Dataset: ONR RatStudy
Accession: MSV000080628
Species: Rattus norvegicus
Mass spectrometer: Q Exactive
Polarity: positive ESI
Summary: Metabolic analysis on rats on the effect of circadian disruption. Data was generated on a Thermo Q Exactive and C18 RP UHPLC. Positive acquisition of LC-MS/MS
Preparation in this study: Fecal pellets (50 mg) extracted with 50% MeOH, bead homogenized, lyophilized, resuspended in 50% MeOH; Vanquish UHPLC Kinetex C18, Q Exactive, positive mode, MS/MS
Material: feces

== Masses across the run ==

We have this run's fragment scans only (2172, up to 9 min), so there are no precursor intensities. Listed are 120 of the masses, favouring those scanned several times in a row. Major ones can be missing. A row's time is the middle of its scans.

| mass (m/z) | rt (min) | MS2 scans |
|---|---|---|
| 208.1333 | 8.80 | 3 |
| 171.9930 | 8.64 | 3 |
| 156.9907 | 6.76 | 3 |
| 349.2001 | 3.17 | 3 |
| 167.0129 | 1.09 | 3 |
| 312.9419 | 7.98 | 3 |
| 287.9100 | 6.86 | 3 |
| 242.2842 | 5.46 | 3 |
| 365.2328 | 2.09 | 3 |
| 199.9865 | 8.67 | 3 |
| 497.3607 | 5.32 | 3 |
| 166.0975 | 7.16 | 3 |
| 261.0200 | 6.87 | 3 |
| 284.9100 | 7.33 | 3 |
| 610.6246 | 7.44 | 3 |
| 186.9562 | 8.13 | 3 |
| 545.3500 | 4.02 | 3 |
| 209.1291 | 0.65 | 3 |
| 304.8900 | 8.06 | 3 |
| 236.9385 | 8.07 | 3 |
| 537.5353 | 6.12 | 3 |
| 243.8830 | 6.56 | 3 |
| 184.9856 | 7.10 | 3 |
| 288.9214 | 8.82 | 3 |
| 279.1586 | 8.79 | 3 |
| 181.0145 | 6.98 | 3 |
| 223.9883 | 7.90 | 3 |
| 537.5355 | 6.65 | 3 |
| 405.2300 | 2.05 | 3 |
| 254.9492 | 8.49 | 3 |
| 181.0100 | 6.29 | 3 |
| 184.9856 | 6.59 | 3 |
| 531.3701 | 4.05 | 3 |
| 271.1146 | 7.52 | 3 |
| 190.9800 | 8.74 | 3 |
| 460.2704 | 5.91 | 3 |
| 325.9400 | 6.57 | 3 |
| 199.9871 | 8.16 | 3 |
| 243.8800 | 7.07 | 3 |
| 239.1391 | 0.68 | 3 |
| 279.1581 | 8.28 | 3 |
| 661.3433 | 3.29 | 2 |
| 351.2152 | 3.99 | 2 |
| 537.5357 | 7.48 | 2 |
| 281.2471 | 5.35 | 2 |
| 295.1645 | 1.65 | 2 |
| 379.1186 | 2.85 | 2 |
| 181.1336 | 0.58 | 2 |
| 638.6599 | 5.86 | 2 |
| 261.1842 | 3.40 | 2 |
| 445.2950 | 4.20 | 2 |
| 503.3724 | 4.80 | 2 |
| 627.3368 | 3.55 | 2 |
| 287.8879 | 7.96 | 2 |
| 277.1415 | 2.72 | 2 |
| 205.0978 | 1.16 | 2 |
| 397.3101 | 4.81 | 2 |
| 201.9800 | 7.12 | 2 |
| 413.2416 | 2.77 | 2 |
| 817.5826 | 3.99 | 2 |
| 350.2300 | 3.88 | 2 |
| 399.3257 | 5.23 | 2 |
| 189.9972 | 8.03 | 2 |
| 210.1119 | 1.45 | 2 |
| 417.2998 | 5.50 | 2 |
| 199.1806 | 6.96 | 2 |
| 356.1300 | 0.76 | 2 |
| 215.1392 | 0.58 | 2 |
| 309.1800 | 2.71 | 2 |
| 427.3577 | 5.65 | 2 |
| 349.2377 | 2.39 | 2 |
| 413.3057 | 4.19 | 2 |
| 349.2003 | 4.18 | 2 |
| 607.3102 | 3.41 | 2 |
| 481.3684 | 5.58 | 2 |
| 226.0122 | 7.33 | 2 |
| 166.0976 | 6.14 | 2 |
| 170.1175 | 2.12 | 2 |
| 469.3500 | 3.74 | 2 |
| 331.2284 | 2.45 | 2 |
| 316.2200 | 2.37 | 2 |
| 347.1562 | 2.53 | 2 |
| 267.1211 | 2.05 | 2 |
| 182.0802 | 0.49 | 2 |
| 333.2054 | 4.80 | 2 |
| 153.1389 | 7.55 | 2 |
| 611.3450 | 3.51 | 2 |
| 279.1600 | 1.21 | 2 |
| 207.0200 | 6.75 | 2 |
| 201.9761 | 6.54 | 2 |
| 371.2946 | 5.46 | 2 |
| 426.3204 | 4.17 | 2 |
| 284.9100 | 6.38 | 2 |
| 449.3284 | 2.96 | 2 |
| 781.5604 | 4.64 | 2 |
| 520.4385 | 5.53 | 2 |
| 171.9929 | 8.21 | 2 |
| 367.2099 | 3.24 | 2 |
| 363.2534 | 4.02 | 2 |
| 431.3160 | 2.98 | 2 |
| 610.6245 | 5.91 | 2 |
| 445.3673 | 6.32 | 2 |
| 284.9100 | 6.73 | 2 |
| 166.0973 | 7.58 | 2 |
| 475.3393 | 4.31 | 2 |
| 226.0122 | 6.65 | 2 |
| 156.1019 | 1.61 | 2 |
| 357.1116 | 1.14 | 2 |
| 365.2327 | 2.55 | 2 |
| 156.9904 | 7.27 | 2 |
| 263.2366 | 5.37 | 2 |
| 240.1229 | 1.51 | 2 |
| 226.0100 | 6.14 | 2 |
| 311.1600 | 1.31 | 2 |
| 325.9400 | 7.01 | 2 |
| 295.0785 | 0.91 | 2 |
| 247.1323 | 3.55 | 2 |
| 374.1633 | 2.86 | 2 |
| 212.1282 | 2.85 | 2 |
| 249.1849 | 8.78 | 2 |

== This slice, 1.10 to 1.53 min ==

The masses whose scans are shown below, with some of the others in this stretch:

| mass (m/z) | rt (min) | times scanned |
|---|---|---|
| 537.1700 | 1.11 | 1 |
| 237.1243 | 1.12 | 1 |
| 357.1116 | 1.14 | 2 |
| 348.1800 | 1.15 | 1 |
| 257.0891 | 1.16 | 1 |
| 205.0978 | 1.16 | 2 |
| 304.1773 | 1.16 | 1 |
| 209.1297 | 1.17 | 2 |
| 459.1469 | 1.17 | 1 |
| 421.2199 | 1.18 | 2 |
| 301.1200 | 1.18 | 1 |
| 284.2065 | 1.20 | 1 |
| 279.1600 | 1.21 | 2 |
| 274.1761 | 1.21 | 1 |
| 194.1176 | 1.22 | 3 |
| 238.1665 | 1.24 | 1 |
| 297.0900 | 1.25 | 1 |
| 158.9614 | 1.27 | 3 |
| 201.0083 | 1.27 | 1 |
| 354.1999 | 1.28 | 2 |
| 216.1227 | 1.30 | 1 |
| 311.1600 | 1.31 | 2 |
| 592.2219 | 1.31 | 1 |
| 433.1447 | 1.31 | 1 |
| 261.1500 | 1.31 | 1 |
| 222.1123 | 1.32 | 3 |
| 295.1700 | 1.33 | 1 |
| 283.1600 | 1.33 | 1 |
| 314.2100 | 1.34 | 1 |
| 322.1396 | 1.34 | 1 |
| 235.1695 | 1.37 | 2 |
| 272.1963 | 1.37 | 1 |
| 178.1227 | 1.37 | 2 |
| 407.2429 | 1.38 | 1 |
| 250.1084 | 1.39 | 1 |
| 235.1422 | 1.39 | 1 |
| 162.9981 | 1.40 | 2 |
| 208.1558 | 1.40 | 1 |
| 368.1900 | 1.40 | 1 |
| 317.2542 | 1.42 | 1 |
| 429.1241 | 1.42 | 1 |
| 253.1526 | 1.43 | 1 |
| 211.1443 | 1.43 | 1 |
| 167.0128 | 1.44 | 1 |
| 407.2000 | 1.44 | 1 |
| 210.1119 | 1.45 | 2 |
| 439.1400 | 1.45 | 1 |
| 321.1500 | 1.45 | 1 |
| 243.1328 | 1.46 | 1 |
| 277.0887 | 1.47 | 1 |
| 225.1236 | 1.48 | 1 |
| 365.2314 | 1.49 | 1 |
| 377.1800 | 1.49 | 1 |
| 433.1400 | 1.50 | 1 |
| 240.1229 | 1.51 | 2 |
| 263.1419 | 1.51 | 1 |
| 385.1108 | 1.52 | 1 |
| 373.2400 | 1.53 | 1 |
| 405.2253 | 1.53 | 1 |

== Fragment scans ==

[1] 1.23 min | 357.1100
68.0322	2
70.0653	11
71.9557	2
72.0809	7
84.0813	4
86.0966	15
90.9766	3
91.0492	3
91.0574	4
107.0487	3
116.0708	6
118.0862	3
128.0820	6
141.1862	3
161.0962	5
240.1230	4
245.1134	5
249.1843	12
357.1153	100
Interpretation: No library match. No confident formula. By mass alone: 118.0862 C5H12NO2+, 116.0708 C5H10NO2+, 86.0966 C5H12N+, 84.0813 C5H10N+, 72.0809 C4H10N+, 70.0653 C4H8N+.

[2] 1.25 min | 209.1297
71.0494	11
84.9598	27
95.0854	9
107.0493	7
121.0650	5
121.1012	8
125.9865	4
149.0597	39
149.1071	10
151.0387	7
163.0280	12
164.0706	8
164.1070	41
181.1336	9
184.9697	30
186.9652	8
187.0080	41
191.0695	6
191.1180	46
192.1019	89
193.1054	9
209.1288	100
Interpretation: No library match. No confident formula. By mass alone: 149.1071 C9H13N2+, 95.0854 C7H11+.

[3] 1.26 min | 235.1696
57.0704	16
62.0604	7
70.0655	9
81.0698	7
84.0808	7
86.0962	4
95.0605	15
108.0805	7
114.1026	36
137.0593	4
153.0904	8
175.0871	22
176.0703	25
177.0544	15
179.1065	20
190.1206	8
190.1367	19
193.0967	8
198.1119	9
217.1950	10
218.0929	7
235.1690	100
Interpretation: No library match. No confident formula. Losses from the precursor: C4H8 to 179.1065. By mass alone: 86.0962 C5H12N+, 84.0808 C5H10N+, 81.0698 C6H9+, 70.0655 C4H8N+, 57.0704 C4H9+.

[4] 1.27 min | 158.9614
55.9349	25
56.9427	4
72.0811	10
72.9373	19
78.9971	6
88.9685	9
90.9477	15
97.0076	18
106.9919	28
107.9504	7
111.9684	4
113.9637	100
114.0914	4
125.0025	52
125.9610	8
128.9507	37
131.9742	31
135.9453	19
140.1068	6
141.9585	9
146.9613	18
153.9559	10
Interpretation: Reads as salt cluster ion.

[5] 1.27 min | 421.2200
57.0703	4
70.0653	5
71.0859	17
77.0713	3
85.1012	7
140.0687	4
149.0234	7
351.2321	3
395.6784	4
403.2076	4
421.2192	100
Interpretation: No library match. Candidate ion formulas, none certain: C22H30N4NaO3+, score 0.09. Losses from the precursor: H2O to 403.2076. By mass alone: 85.1012 C6H13+, 77.0713 C2H9N2O+, 71.0859 C5H11+, 70.0653 C4H8N+, 57.0703 C4H9+.

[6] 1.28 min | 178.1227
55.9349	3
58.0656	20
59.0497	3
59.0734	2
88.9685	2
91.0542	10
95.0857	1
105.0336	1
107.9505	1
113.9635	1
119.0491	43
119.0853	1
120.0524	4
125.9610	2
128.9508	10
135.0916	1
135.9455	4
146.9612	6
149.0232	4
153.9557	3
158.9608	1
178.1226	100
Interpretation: [M]+ of C11H16NO; a weak lead is trimethyl(phenacyl)azanium, C[N+](C)(C)CC(=O)c1ccccc1 or something close to it.
Candidates for C11H16NO [M]+, with the chance of each:
- trimethyl(phenacyl)azanium, C[N+](C)(C)CC(=O)c1ccccc1, p=37%
- not listed, p=63%
Peaks:
- 58.0656: C3H8N+ (C8H8O lost)
- 59.0497: C3H7O+ (C8H9N lost)
- 91.0542: C7H7+ (C4H9NO lost)
- 119.0491: C8H7O+ (C3H9N lost)
- 178.1226: precursor

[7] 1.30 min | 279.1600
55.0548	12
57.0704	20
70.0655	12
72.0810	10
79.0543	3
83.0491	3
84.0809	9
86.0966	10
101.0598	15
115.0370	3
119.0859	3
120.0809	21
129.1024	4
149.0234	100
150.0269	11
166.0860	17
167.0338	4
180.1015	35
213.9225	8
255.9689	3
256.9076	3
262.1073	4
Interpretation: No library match. No confident formula. By mass alone: 120.0809 C8H10N+, 86.0966 C5H12N+, 84.0809 C5H10N+, 72.0810 C4H10N+, 70.0655 C4H8N+, 57.0704 C4H9+, 55.0548 C4H7+.

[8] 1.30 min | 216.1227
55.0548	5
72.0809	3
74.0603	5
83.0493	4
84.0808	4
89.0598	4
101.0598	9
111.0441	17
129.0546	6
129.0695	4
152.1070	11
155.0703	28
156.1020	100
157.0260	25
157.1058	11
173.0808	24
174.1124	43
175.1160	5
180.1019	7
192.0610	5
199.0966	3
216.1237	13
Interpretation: Composition C10H18NO4+; not identified further.
Peaks:
- 55.0548: C4H7+ (C6H11NO4 lost)
- 74.0603: C3H8NO+ (C7H10O3 lost)
- 83.0493: C5H7O+ (C5H11NO3 lost)
- 84.0808: C5H10N+ (C5H8O4 lost)
- 89.0598: C4H9O2+ (C6H9NO2 lost)
- 101.0598: C5H9O2+ (C5H9NO2 lost)
- 111.0441: C6H7O2+ (C4H11NO2 lost)
- 129.0546: C6H9O3+ (C4H9NO lost)
- 152.1070: C9H14NO+ (CH2O2 + H2O lost)
- 155.0703: C8H11O3+ (C2H7NO lost)
- 156.1020: C8H14NO2+ (C2H4O2 lost)
- 173.0808: C8H13O4+ (C2H5N lost)
- 174.1124: C8H16NO3+ (C2H2O lost)
- 180.1019: C10H14NO2+ (2 H2O lost)
- 216.1237: precursor

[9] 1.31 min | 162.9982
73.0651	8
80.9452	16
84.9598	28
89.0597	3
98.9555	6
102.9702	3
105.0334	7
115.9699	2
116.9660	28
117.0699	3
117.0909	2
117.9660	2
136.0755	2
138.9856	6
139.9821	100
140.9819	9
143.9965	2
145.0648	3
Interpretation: Reads as inorganic or metal-containing ion.

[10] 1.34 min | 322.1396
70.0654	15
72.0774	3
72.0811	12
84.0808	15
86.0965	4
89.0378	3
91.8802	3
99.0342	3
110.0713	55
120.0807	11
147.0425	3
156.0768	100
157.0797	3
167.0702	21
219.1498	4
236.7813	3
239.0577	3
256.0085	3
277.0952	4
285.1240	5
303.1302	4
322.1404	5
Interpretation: C15H20N3O5+; most likely C15H19N3O5 as [M+H]+. No structure assigned. Class: Carboxylic acids and derivatives.
Candidates for C15H19N3O5 [M+H]+, with the chance of each:
- COc1cc(CNC(Cc2cnc[nH]2)C(=O)O)cc(OC)c1O, p=15%
- not listed, p=85%
Peaks:
- 70.0654: C4H8N+
- 72.0811: C4H10N+
- 84.0808: C5H10N+
- 110.0713: C5H8N3+
- 120.0807: C8H10N+
- 156.0768: C6H10N3O2+ (C9H10O3 lost)
- 167.0702: C9H11O3+ (C6H9N3O2 lost)
- 219.1498: C13H19N2O+ (C2HNO4 lost)
- 322.1404: precursor

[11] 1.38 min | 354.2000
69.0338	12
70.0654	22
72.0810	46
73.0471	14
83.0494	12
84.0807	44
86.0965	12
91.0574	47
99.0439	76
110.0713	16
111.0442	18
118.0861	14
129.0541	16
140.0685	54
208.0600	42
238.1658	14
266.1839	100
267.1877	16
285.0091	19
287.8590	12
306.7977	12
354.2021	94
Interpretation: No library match. No confident formula. By mass alone: 118.0861 C5H12NO2+, 86.0965 C5H12N+, 84.0807 C5H10N+, 72.0810 C4H10N+, 70.0654 C4H8N+.

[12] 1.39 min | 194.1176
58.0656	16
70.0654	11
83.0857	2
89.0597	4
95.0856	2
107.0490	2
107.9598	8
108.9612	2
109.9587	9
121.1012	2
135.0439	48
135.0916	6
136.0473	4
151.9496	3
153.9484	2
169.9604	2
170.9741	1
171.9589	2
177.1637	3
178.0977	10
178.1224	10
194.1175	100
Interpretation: C11H16NO2+; most likely C11H15NO2 as [M+H]+. No structure assigned.
Peaks:
- 58.0656: C3H8N+ (C8H8O2 lost)
- 70.0654: C4H8N+ (C7H8O2 lost)
- 95.0856: C7H11+ (C4H5NO2 lost)
- 107.0490: C7H7O+ (C4H9NO lost)
- 135.0439: C8H7O2+ (C3H9N lost)
- 178.0977: C11H14O2+•
- 194.1175: precursor

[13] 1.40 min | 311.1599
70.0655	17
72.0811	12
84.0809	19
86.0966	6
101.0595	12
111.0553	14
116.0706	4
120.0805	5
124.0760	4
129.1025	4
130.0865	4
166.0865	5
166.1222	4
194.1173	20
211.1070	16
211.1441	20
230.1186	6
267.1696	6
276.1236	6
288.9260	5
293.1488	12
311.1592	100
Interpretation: Best ion formula, uncertain: C15H23N2O5+.
Peaks:
- 70.0655: C4H8N+
- 72.0811: C4H10N+
- 84.0809: C5H10N+
- 86.0966: C5H12N+
- 101.0595: C5H9O2+
- 111.0553: C5H7N2O+
- 116.0706: C5H10NO2+ (C10H13NO3 lost)
- 120.0805: C8H10N+ (C7H13NO5 lost)
- 124.0760: C7H10NO+ (C8H13NO4 lost)
- 129.1025: C6H13N2O+ (C9H10O4 lost)
- 130.0865: C6H12NO2+ (C9H11NO3 lost)
- 166.0865: C9H12NO2+ (C6H11NO3 lost)
- 166.1222: C10H16NO+ (C5H7NO4 lost)
- 194.1173: C11H16NO2+ (C4H7NO3 lost)
- 211.1070: C10H15N2O3+ (C5H8O2 lost)
- 211.1441: C11H19N2O2+ (C4H4O3 lost)
- 230.1186: C14H16NO2+
- 267.1696: C14H23N2O3+ (CO2 lost)
- 276.1236: C15H18NO4+ (H2O + NH3 lost)
- 293.1488: C15H21N2O4+ (H2O lost)
- 311.1592: precursor

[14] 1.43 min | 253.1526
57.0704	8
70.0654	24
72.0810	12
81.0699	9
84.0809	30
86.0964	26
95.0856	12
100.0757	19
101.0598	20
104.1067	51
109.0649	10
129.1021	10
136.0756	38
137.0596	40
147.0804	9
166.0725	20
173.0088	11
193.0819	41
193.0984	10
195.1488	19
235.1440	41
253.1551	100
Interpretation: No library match. No confident formula. By mass alone: 104.1067 C5H14NO+, 95.0856 C7H11+, 86.0964 C5H12N+, 84.0809 C5H10N+, 81.0699 C6H9+, 72.0810 C4H10N+, 70.0654 C4H8N+, 57.0704 C4H9+.

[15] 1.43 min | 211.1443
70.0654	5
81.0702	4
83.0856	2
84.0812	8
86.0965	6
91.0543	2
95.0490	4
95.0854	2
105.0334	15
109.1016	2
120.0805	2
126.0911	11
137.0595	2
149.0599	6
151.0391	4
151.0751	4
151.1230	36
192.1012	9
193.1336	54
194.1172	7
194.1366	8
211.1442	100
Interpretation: Composition C11H19N2O2+; not identified further. This scan alone may not settle the call.
Peaks:
- 70.0654: C4H8N+ (C7H11NO2 lost)
- 81.0702: C6H9+ (C5H10N2O2 lost)
- 84.0812: C5H10N+ (C6H9NO2 lost)
- 86.0965: C5H12N+ (C6H7NO2 lost)
- 95.0490: C6H7O+ (C5H12N2O lost)
- 95.0854: C7H11+ (C4H8N2O2 lost)
- 105.0334: C7H5O+
- 126.0911: C7H12NO+ (C4H7NO lost)
- 151.0751: C9H11O2+ (C2H8N2 lost)
- 151.1230: C9H15N2+ (C2H4O2 lost)
- 193.1336: C11H17N2O+ (H2O lost)
- 194.1172: C11H16NO2+ (NH3 lost)
- 211.1442: precursor

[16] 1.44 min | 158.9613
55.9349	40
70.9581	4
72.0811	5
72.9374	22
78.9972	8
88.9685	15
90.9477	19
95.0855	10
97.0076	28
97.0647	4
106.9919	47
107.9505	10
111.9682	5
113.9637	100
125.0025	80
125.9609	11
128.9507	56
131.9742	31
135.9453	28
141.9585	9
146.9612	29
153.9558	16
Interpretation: Reads as salt cluster ion.

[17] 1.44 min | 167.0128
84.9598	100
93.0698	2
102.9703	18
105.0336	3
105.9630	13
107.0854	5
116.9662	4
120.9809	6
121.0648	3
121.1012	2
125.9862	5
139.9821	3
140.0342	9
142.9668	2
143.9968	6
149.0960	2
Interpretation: Reads as inorganic or metal-containing ion.

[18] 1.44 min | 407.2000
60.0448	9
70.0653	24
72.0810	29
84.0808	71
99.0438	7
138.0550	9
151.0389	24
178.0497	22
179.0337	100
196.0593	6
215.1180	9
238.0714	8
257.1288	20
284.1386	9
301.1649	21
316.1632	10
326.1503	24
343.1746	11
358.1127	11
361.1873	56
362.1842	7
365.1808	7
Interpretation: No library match. No confident formula. By mass alone: 84.0808 C5H10N+, 72.0810 C4H10N+, 70.0653 C4H8N+, 60.0448 C2H6NO+.

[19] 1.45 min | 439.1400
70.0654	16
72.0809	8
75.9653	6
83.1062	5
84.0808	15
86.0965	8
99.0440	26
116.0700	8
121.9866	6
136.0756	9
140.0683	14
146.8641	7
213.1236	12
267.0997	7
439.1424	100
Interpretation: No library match. No confident formula. By mass alone: 116.0700 C5H10NO2+, 86.0965 C5H12N+, 84.0808 C5H10N+, 72.0809 C4H10N+, 70.0654 C4H8N+.

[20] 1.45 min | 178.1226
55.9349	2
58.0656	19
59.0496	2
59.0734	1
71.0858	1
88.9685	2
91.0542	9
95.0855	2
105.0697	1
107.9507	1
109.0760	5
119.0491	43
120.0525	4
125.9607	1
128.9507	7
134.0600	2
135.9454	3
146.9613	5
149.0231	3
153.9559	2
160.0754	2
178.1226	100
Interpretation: [M]+ of C11H16NO; a weak lead is trimethyl(phenacyl)azanium, C[N+](C)(C)CC(=O)c1ccccc1 or something close to it.
Candidates for C11H16NO [M]+, with the chance of each:
- trimethyl(phenacyl)azanium, C[N+](C)(C)CC(=O)c1ccccc1, p=36%
- not listed, p=64%
Peaks:
- 58.0656: C3H8N+ (C8H8O lost)
- 91.0542: C7H7+ (C4H9NO lost)
- 95.0855: C7H11+ (C4H5NO lost)
- 119.0491: C8H7O+ (C3H9N lost)
- 134.0600: C8H8NO+ (C3H8 lost)
- 178.1226: precursor

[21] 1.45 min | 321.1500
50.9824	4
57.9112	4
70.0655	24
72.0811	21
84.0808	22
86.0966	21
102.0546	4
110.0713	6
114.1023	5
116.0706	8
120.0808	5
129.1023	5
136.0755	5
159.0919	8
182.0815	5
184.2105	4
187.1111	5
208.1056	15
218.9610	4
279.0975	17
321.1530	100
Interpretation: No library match. No confident formula. By mass alone: 120.0808 C8H10N+, 116.0706 C5H10NO2+, 102.0546 C4H8NO2+, 86.0966 C5H12N+, 84.0808 C5H10N+, 72.0811 C4H10N+, 70.0655 C4H8N+.

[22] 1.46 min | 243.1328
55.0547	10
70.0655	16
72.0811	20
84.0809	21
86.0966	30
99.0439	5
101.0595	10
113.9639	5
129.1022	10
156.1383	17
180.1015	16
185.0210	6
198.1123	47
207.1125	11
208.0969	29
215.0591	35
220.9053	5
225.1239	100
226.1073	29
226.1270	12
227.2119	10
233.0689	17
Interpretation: C11H19N2O4+; most likely C11H18N2O4 as [M+H]+. No structure assigned.
Candidates for C11H18N2O4 [M+H]+, with the chance of each:
- Bicycloamid, CCCC1C(O)=NC2CCC(O)=NC2(O)C1O, p=26%
- 6-amino-2-[(2S)-5-oxopyrrolidine-2-carbonyl]hexanoic acid, NCCCCC(C(=O)O)C(=O)C1CCC(=O)N1, p=5%
- not listed, p=69%
Peaks:
- 55.0547: C4H7+ (C7H12N2O4 lost)
- 70.0655: C4H8N+ (C7H11NO4 lost)
- 72.0811: C4H10N+ (C7H9NO4 lost)
- 84.0809: C5H10N+ (C6H9NO4 lost)
- 86.0966: C5H12N+ (C6H7NO4 lost)
- 99.0439: C5H7O2+ (C6H12N2O2 lost)
- 101.0595: C5H9O2+ (C6H10N2O2 lost)
- 129.1022: C6H13N2O+ (C5H6O3 lost)
- 156.1383: C9H18NO+ (C2HNO3 lost)
- 180.1015: C10H14NO2+ (CH5NO2 lost)
- 198.1123: C10H16NO3+ (CH3NO lost)
- 207.1125: C11H15N2O2+ (2 H2O lost)
- 208.0969: C11H14NO3+ (H2O + NH3 lost)
- 225.1239: C11H17N2O3+ (H2O lost)
- 226.1073: C11H16NO4+ (NH3 lost)

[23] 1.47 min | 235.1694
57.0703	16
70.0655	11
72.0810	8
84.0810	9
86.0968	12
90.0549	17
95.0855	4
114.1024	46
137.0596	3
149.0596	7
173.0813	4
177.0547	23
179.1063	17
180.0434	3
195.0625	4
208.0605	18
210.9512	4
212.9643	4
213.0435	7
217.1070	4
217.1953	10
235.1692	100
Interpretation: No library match. No confident formula. Losses from the precursor: C4H8 to 179.1063. By mass alone: 95.0855 C7H11+, 86.0968 C5H12N+, 84.0810 C5H10N+, 72.0810 C4H10N+, 70.0655 C4H8N+, 57.0703 C4H9+.

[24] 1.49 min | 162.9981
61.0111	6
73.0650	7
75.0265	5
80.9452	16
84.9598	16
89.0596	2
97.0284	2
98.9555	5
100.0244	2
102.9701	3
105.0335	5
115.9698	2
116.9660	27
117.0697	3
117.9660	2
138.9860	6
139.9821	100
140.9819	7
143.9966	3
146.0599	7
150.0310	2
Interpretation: Reads as inorganic or metal-containing ion.

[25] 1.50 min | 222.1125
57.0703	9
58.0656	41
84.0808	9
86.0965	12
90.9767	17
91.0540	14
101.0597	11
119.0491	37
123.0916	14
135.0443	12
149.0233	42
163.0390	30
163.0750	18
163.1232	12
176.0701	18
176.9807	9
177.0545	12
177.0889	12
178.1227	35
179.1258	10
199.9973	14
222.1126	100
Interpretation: C12H16NO3+; most likely C12H15NO3 as [M+H]+. No structure assigned.
Peaks:
- 57.0703: C4H9+ (C8H7NO3 lost)
- 58.0656: C3H8N+ (C9H8O3 lost)
- 84.0808: C5H10N+ (C7H6O3 lost)
- 86.0965: C5H12N+ (C7H4O3 lost)
- 91.0540: C7H7+ (C5H9NO3 lost)
- 101.0597: C5H9O2+ (C7H7NO lost)
- 119.0491: C8H7O+ (C4H9NO2 lost)
- 135.0443: C8H7O2+ (C4H9NO lost)
- 149.0233: C8H5O3+ (C4H11N lost)
- 163.0390: C9H7O3+ (C3H9N lost)
- 163.0750: C10H11O2+ (C2H5NO lost)
- 176.0701: C10H10NO2+ (C2H6O lost)
- 177.0545: C10H9O3+ (C2H7N lost)
- 178.1227: C11H16NO+ (CO2 lost)
- 222.1126: precursor

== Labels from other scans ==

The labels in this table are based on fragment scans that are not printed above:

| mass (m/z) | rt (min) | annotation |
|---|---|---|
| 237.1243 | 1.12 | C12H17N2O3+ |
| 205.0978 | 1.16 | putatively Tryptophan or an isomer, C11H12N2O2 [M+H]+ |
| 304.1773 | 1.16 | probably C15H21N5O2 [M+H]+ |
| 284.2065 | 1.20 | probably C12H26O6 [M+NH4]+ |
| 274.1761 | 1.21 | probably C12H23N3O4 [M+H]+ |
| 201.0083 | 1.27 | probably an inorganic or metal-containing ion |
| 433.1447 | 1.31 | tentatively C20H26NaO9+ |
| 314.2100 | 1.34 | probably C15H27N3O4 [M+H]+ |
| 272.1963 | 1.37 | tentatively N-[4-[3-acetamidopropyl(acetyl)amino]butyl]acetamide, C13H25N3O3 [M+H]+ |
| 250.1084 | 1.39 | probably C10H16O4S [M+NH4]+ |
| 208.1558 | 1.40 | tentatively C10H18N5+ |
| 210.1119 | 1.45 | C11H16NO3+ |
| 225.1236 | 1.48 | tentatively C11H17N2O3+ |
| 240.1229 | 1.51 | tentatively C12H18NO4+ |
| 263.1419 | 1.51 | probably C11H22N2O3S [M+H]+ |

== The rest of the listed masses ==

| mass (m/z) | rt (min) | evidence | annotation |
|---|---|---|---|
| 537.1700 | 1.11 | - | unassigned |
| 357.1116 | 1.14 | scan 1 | unassigned |
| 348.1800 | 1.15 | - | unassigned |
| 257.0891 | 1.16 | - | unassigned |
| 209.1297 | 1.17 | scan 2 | unassigned |
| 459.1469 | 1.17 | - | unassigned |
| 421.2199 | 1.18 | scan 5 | unassigned |
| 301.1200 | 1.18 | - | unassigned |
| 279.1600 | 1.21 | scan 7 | unassigned |
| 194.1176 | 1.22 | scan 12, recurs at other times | probably C11H15NO2 [M+H]+ (perhaps background, or a peak's tail) |
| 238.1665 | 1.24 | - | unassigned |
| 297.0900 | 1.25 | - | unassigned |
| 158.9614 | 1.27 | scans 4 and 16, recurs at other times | probably a salt cluster ion (perhaps background, or a peak's tail) |
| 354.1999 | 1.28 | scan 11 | unassigned |
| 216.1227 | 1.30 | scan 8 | C10H18NO4+ |
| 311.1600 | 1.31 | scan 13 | tentatively C15H23N2O5+ |
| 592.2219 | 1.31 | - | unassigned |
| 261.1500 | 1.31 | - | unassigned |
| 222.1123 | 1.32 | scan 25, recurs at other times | probably C12H15NO3 [M+H]+ (perhaps background, or a peak's tail) |
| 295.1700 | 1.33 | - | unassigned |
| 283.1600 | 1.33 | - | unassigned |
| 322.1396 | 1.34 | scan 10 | probably C15H19N3O5 [M+H]+ |
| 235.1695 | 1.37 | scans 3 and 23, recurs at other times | unassigned (perhaps background, or a peak's tail) |
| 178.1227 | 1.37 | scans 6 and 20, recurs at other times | tentatively trimethyl(phenacyl)azanium or an isomer, C11H16NO [M]+ (perhaps background, or a peak's tail) |
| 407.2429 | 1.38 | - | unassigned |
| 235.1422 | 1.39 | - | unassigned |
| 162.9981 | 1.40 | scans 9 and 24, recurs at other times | probably an inorganic or metal-containing ion (perhaps background, or a peak's tail) |
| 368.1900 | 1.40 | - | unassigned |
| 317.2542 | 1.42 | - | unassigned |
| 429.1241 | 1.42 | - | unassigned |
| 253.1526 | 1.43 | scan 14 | unassigned |
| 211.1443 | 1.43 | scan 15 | probably C11H19N2O2+ |
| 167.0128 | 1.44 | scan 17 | probably an inorganic or metal-containing ion |
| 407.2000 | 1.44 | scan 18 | unassigned |
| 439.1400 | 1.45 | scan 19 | unassigned |
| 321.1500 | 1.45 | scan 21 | unassigned |
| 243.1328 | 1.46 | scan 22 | probably C11H18N2O4 [M+H]+ |
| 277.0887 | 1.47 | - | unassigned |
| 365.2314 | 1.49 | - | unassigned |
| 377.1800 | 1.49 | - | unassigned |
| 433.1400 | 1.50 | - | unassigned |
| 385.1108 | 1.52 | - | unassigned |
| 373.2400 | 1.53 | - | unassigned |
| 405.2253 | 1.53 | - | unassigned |